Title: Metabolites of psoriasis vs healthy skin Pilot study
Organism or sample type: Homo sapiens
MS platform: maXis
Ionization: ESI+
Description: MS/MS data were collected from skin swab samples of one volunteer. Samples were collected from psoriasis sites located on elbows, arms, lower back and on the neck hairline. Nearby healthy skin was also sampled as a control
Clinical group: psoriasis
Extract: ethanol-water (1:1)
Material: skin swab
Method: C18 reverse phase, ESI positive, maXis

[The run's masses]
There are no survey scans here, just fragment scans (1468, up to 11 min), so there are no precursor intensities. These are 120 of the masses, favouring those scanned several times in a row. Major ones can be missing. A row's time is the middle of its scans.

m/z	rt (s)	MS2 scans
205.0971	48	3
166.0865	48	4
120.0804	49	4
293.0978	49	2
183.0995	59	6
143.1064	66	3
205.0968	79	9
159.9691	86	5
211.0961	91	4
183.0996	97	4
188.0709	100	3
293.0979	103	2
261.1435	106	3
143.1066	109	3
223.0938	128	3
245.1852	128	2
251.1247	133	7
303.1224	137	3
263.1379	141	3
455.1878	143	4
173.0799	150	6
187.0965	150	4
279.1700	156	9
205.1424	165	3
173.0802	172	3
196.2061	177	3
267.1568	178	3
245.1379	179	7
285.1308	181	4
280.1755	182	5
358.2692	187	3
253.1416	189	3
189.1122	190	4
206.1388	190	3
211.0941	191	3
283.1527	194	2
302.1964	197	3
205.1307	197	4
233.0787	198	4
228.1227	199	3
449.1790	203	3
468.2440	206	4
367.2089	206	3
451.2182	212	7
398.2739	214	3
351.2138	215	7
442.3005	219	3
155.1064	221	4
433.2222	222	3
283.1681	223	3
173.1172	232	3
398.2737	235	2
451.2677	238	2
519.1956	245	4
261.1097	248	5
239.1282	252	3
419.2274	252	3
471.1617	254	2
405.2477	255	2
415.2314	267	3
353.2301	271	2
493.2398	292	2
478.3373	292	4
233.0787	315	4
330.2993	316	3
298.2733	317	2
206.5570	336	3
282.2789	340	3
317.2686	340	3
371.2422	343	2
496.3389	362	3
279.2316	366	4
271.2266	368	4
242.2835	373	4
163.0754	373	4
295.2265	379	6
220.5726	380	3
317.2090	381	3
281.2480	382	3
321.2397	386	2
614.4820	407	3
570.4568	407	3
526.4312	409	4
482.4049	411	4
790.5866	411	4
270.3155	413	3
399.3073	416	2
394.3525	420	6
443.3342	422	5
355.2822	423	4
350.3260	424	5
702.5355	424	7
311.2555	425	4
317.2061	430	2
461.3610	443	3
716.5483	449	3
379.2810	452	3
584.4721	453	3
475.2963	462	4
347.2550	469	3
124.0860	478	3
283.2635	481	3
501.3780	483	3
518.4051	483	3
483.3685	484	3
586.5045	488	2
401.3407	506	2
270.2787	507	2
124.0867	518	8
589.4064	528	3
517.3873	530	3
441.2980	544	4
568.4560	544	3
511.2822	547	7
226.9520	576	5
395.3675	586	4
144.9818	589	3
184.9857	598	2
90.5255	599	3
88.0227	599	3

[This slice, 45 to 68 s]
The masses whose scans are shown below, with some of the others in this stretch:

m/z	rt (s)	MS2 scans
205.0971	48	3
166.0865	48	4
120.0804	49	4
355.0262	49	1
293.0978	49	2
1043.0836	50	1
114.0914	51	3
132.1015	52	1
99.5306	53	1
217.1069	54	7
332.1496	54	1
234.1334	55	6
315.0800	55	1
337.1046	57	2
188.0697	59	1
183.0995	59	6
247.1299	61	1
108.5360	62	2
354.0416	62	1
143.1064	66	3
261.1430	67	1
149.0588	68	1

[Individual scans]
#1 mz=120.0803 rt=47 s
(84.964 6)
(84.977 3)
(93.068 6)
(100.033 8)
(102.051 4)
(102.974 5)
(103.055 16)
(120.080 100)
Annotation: Ion formula C8H10N+; adduct and structure open. A better scan would help confirm this.

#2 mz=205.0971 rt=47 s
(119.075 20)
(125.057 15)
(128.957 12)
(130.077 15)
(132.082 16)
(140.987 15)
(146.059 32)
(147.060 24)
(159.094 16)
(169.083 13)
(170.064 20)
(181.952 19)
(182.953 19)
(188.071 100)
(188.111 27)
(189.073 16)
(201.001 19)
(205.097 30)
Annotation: Likely formula C11H12N2O2 ([M+H]+, ion C11H13N2O2+). Much of the strong signal is not assigned to this ion.

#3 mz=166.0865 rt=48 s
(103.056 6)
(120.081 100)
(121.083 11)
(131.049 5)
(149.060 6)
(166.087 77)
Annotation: Ion formula C9H12NO2+; adduct and structure open. A better scan would help confirm this. Estimated probability 0.98.
Assigned peaks: 166.087 precursor; 149.060 C9H9O2+ loss of NH3; 131.049 C9H7O+ loss of H2O + NH3; 120.081 C8H10N+ loss of CH2O2

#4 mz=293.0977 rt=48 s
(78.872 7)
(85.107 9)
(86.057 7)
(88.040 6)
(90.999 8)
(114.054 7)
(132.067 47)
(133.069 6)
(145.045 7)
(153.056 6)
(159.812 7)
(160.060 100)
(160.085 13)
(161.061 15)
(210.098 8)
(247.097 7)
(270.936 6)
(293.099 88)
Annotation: Tentatively EDTA, O=C(O)CN(CCN(CC(=O)O)CC(=O)O)CC(=O)O (C10H16N2O8, [M+H]+). Estimated probability 0.61.
Assigned peaks: 293.099 precursor; 210.098 C7H16NO6+ loss of C3HNO2; 160.060 C6H10NO4+; 88.040 C3H6NO2+
Candidates for C10H16N2O8 [M+H]+, with the chance of each: 0.61 EDTA, O=C(O)CN(CCN(CC(=O)O)CC(=O)O)CC(=O)O; 0.05 EDDS, O=C(O)CC(NCCNC(CC(=O)O)C(=O)O)C(=O)O; 0.04 O=COCN(CCN(CC(=O)O)CC(=O)O)COC=O; 0.30 not listed

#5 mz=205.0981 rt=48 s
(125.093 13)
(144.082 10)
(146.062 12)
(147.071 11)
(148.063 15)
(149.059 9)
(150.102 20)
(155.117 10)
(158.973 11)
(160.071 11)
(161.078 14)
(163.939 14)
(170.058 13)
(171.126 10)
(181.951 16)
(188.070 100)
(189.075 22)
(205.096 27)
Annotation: Likely formula C11H12N2O2 ([M+H]+, ion C11H13N2O2+).

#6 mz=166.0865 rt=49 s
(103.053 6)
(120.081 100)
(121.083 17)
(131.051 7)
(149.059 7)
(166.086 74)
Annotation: Likely formula C9H11NO2 ([M+H]+, ion C9H12NO2+). A better scan would help confirm this. Estimated probability 0.92.
Assigned peaks: 166.086 precursor; 149.059 C9H9O2+ loss of NH3; 120.081 C8H10N+ loss of CH2O2

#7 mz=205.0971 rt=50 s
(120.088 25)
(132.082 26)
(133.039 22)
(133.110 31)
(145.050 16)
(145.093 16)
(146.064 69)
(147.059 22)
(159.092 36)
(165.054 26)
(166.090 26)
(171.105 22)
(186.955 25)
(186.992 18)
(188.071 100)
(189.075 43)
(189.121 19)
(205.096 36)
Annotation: Likely formula C11H12N2O2 ([M+H]+, ion C11H13N2O2+). Much of the strong signal is not assigned to this ion.

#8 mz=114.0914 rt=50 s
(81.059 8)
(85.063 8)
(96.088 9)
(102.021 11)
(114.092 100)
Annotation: Ion formula C6H12NO+; adduct and structure open.

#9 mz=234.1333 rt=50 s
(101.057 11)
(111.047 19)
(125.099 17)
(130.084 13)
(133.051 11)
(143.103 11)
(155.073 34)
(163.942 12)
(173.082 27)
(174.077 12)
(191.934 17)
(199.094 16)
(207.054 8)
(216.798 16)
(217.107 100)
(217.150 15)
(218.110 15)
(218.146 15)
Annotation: Ion formula C10H20NO5+; adduct and structure open.

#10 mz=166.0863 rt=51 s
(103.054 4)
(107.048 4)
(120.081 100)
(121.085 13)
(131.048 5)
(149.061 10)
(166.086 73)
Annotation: Likely formula C9H11NO2 ([M+H]+, ion C9H12NO2+). Estimated probability 0.98.
Assigned peaks: 166.086 precursor; 149.061 C9H9O2+ loss of NH3; 120.081 C8H10N+ loss of CH2O2; 103.054 C8H7+ loss of CH5NO2

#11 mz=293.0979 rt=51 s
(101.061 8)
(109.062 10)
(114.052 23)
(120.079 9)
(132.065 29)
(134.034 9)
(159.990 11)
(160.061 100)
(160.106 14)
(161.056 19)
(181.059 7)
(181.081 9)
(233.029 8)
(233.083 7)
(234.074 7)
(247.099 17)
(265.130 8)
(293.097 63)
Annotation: Tentatively EDTA, O=C(O)CN(CCN(CC(=O)O)CC(=O)O)CC(=O)O (C10H16N2O8, [M+H]+). Estimated probability 0.61.
Assigned peaks: 293.097 precursor; 233.029 C8H9O8+ loss of C2H8N2; 161.056 C5H9N2O4+; 160.061 C6H10NO4+; 132.065 C5H10NO3+; 109.062 C2H9N2O3+
Candidates for C10H16N2O8 [M+H]+, with the chance of each: 0.61 EDTA, O=C(O)CN(CCN(CC(=O)O)CC(=O)O)CC(=O)O; 0.05 EDDS, O=C(O)CC(NCCNC(CC(=O)O)C(=O)O)C(=O)O; 0.34 not listed

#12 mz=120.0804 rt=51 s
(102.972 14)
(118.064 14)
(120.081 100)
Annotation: Ion formula probably C8H10N+. A better scan would help confirm this.

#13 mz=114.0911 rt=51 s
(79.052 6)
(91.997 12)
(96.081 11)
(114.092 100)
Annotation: Ion formula C6H12NO+; adduct and structure open. A better scan would help confirm this.

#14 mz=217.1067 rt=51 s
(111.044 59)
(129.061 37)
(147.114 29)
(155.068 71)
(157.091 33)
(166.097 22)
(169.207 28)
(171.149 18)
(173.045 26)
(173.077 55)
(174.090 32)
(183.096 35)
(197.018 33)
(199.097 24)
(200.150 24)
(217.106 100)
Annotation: Ion formula probably C10H17O5+. Another ion of the same compound would help confirm this. Much of the strong signal is not assigned to this ion.

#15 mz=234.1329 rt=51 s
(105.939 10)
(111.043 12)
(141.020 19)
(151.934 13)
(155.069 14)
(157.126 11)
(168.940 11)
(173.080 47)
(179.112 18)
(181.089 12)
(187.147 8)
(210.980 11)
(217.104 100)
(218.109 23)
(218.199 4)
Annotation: Ion formula C10H20NO5+; adduct and structure open. A better scan would help confirm this.

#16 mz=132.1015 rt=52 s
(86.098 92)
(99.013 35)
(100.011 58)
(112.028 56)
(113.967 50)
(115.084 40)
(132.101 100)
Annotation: Ion formula probably C6H14NO2+. This spectrum alone may not be enough to confirm it.

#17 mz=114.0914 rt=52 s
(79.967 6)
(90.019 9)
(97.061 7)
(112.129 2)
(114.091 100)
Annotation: Ion formula C6H12NO+; adduct and structure open.

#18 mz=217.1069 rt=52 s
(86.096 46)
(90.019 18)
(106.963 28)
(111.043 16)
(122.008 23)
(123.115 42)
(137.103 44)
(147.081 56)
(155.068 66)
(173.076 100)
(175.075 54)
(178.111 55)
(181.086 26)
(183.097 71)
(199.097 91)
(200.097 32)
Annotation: Mass differences fit H2O to 199.097, 2 H2O to 181.086. Small ions: 86.096 C5H12N+. Often a marker: 86.096 (leucine or isoleucine immonium); isomers are possible.

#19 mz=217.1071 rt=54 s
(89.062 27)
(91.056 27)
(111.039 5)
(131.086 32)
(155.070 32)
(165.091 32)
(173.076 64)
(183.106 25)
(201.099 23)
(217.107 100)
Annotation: Ion formula C10H17O5+; adduct and structure open. Another ion of the same compound would help confirm this.

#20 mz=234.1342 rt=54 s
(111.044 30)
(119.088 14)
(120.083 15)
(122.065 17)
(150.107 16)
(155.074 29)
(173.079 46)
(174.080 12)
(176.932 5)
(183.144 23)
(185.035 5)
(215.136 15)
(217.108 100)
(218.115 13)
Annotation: Ion formula C10H20NO5+; adduct and structure open. A better scan would help confirm this.

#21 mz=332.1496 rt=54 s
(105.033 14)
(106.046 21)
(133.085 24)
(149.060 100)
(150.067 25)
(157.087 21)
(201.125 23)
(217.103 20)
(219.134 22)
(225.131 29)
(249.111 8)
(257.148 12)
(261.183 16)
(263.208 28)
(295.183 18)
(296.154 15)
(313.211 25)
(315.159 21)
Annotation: Ion formula probably C18H22NO5+. Much of the strong signal is not assigned to this ion.

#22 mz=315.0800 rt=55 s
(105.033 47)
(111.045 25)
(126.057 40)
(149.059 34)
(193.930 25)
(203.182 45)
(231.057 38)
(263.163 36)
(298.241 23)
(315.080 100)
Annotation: Ion formula C10H16N2NaO8+; adduct and structure open. Another ion of the same compound would help confirm this.

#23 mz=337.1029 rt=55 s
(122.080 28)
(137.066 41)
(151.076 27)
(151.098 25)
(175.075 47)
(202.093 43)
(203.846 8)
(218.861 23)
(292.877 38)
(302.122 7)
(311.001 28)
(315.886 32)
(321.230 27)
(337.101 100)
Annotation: Small ions: 151.098 C7H11N4+, 151.076 C9H11O2+, 122.080 C4H12NO3+.

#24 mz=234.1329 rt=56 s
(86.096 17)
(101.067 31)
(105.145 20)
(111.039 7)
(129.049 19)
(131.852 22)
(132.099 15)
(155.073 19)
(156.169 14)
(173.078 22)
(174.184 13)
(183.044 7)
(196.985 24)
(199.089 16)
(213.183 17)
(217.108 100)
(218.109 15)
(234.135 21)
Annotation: Ion formula C10H20NO5+; adduct and structure open. A better scan would help confirm this.

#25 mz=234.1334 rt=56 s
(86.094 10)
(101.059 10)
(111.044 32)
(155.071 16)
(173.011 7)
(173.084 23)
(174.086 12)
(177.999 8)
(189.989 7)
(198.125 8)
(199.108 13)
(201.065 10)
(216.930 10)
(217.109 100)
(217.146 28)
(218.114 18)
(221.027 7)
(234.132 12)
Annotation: Ion formula C10H20NO5+; adduct and structure open.

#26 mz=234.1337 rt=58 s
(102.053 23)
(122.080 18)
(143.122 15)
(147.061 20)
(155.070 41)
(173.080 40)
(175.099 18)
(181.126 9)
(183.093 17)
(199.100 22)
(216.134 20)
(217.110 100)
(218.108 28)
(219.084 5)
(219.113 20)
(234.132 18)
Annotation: Ion formula C10H20NO5+; adduct and structure open.

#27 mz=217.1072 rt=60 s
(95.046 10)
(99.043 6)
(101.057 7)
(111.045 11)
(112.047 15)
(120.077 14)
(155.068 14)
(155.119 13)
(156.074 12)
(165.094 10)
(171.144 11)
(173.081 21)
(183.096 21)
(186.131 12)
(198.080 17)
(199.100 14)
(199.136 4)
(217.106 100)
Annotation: Ion formula C10H17O5+; adduct and structure open. Another ion of the same compound would help confirm this.

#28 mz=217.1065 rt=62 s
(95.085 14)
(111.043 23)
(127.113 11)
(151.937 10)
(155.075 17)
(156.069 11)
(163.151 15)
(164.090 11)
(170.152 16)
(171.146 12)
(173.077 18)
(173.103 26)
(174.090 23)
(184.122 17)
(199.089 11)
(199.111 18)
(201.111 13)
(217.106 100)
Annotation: Small ions: 95.085 C7H11+.

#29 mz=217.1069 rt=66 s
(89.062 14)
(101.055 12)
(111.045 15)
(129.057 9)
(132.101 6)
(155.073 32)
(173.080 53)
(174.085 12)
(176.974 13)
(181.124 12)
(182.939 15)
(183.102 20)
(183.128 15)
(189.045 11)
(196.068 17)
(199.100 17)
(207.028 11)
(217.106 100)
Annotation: Ion formula probably C10H17O5+. This spectrum alone may not be enough to confirm it.

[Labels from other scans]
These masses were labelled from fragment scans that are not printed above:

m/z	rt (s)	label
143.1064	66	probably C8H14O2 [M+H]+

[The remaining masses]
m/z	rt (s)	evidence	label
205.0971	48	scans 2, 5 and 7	probably C11H12N2O2 [M+H]+ (the spectrum may be mixed)
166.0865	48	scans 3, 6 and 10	probably C9H11NO2 [M+H]+
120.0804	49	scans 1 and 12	probably C8H10N+
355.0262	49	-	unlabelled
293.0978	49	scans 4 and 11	tentatively EDTA, C10H16N2O8 [M+H]+, usually a lab contaminant
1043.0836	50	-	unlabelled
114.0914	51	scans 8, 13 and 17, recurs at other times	probably C6H12NO+ (perhaps background, or a peak's tail)
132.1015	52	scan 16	tentatively C6H14NO2+
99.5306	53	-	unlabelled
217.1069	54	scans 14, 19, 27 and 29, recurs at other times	tentatively C10H17O5+ (the spectrum may be mixed) (perhaps background, or a peak's tail)
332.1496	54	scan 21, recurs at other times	tentatively C18H22NO5+ (the spectrum may be mixed) (perhaps background, or a peak's tail)
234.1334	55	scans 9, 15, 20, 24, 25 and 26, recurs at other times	probably C10H20NO5+ (perhaps background, or a peak's tail)
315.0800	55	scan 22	probably C10H16N2NaO8+
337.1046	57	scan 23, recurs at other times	unlabelled (perhaps background, or a peak's tail)
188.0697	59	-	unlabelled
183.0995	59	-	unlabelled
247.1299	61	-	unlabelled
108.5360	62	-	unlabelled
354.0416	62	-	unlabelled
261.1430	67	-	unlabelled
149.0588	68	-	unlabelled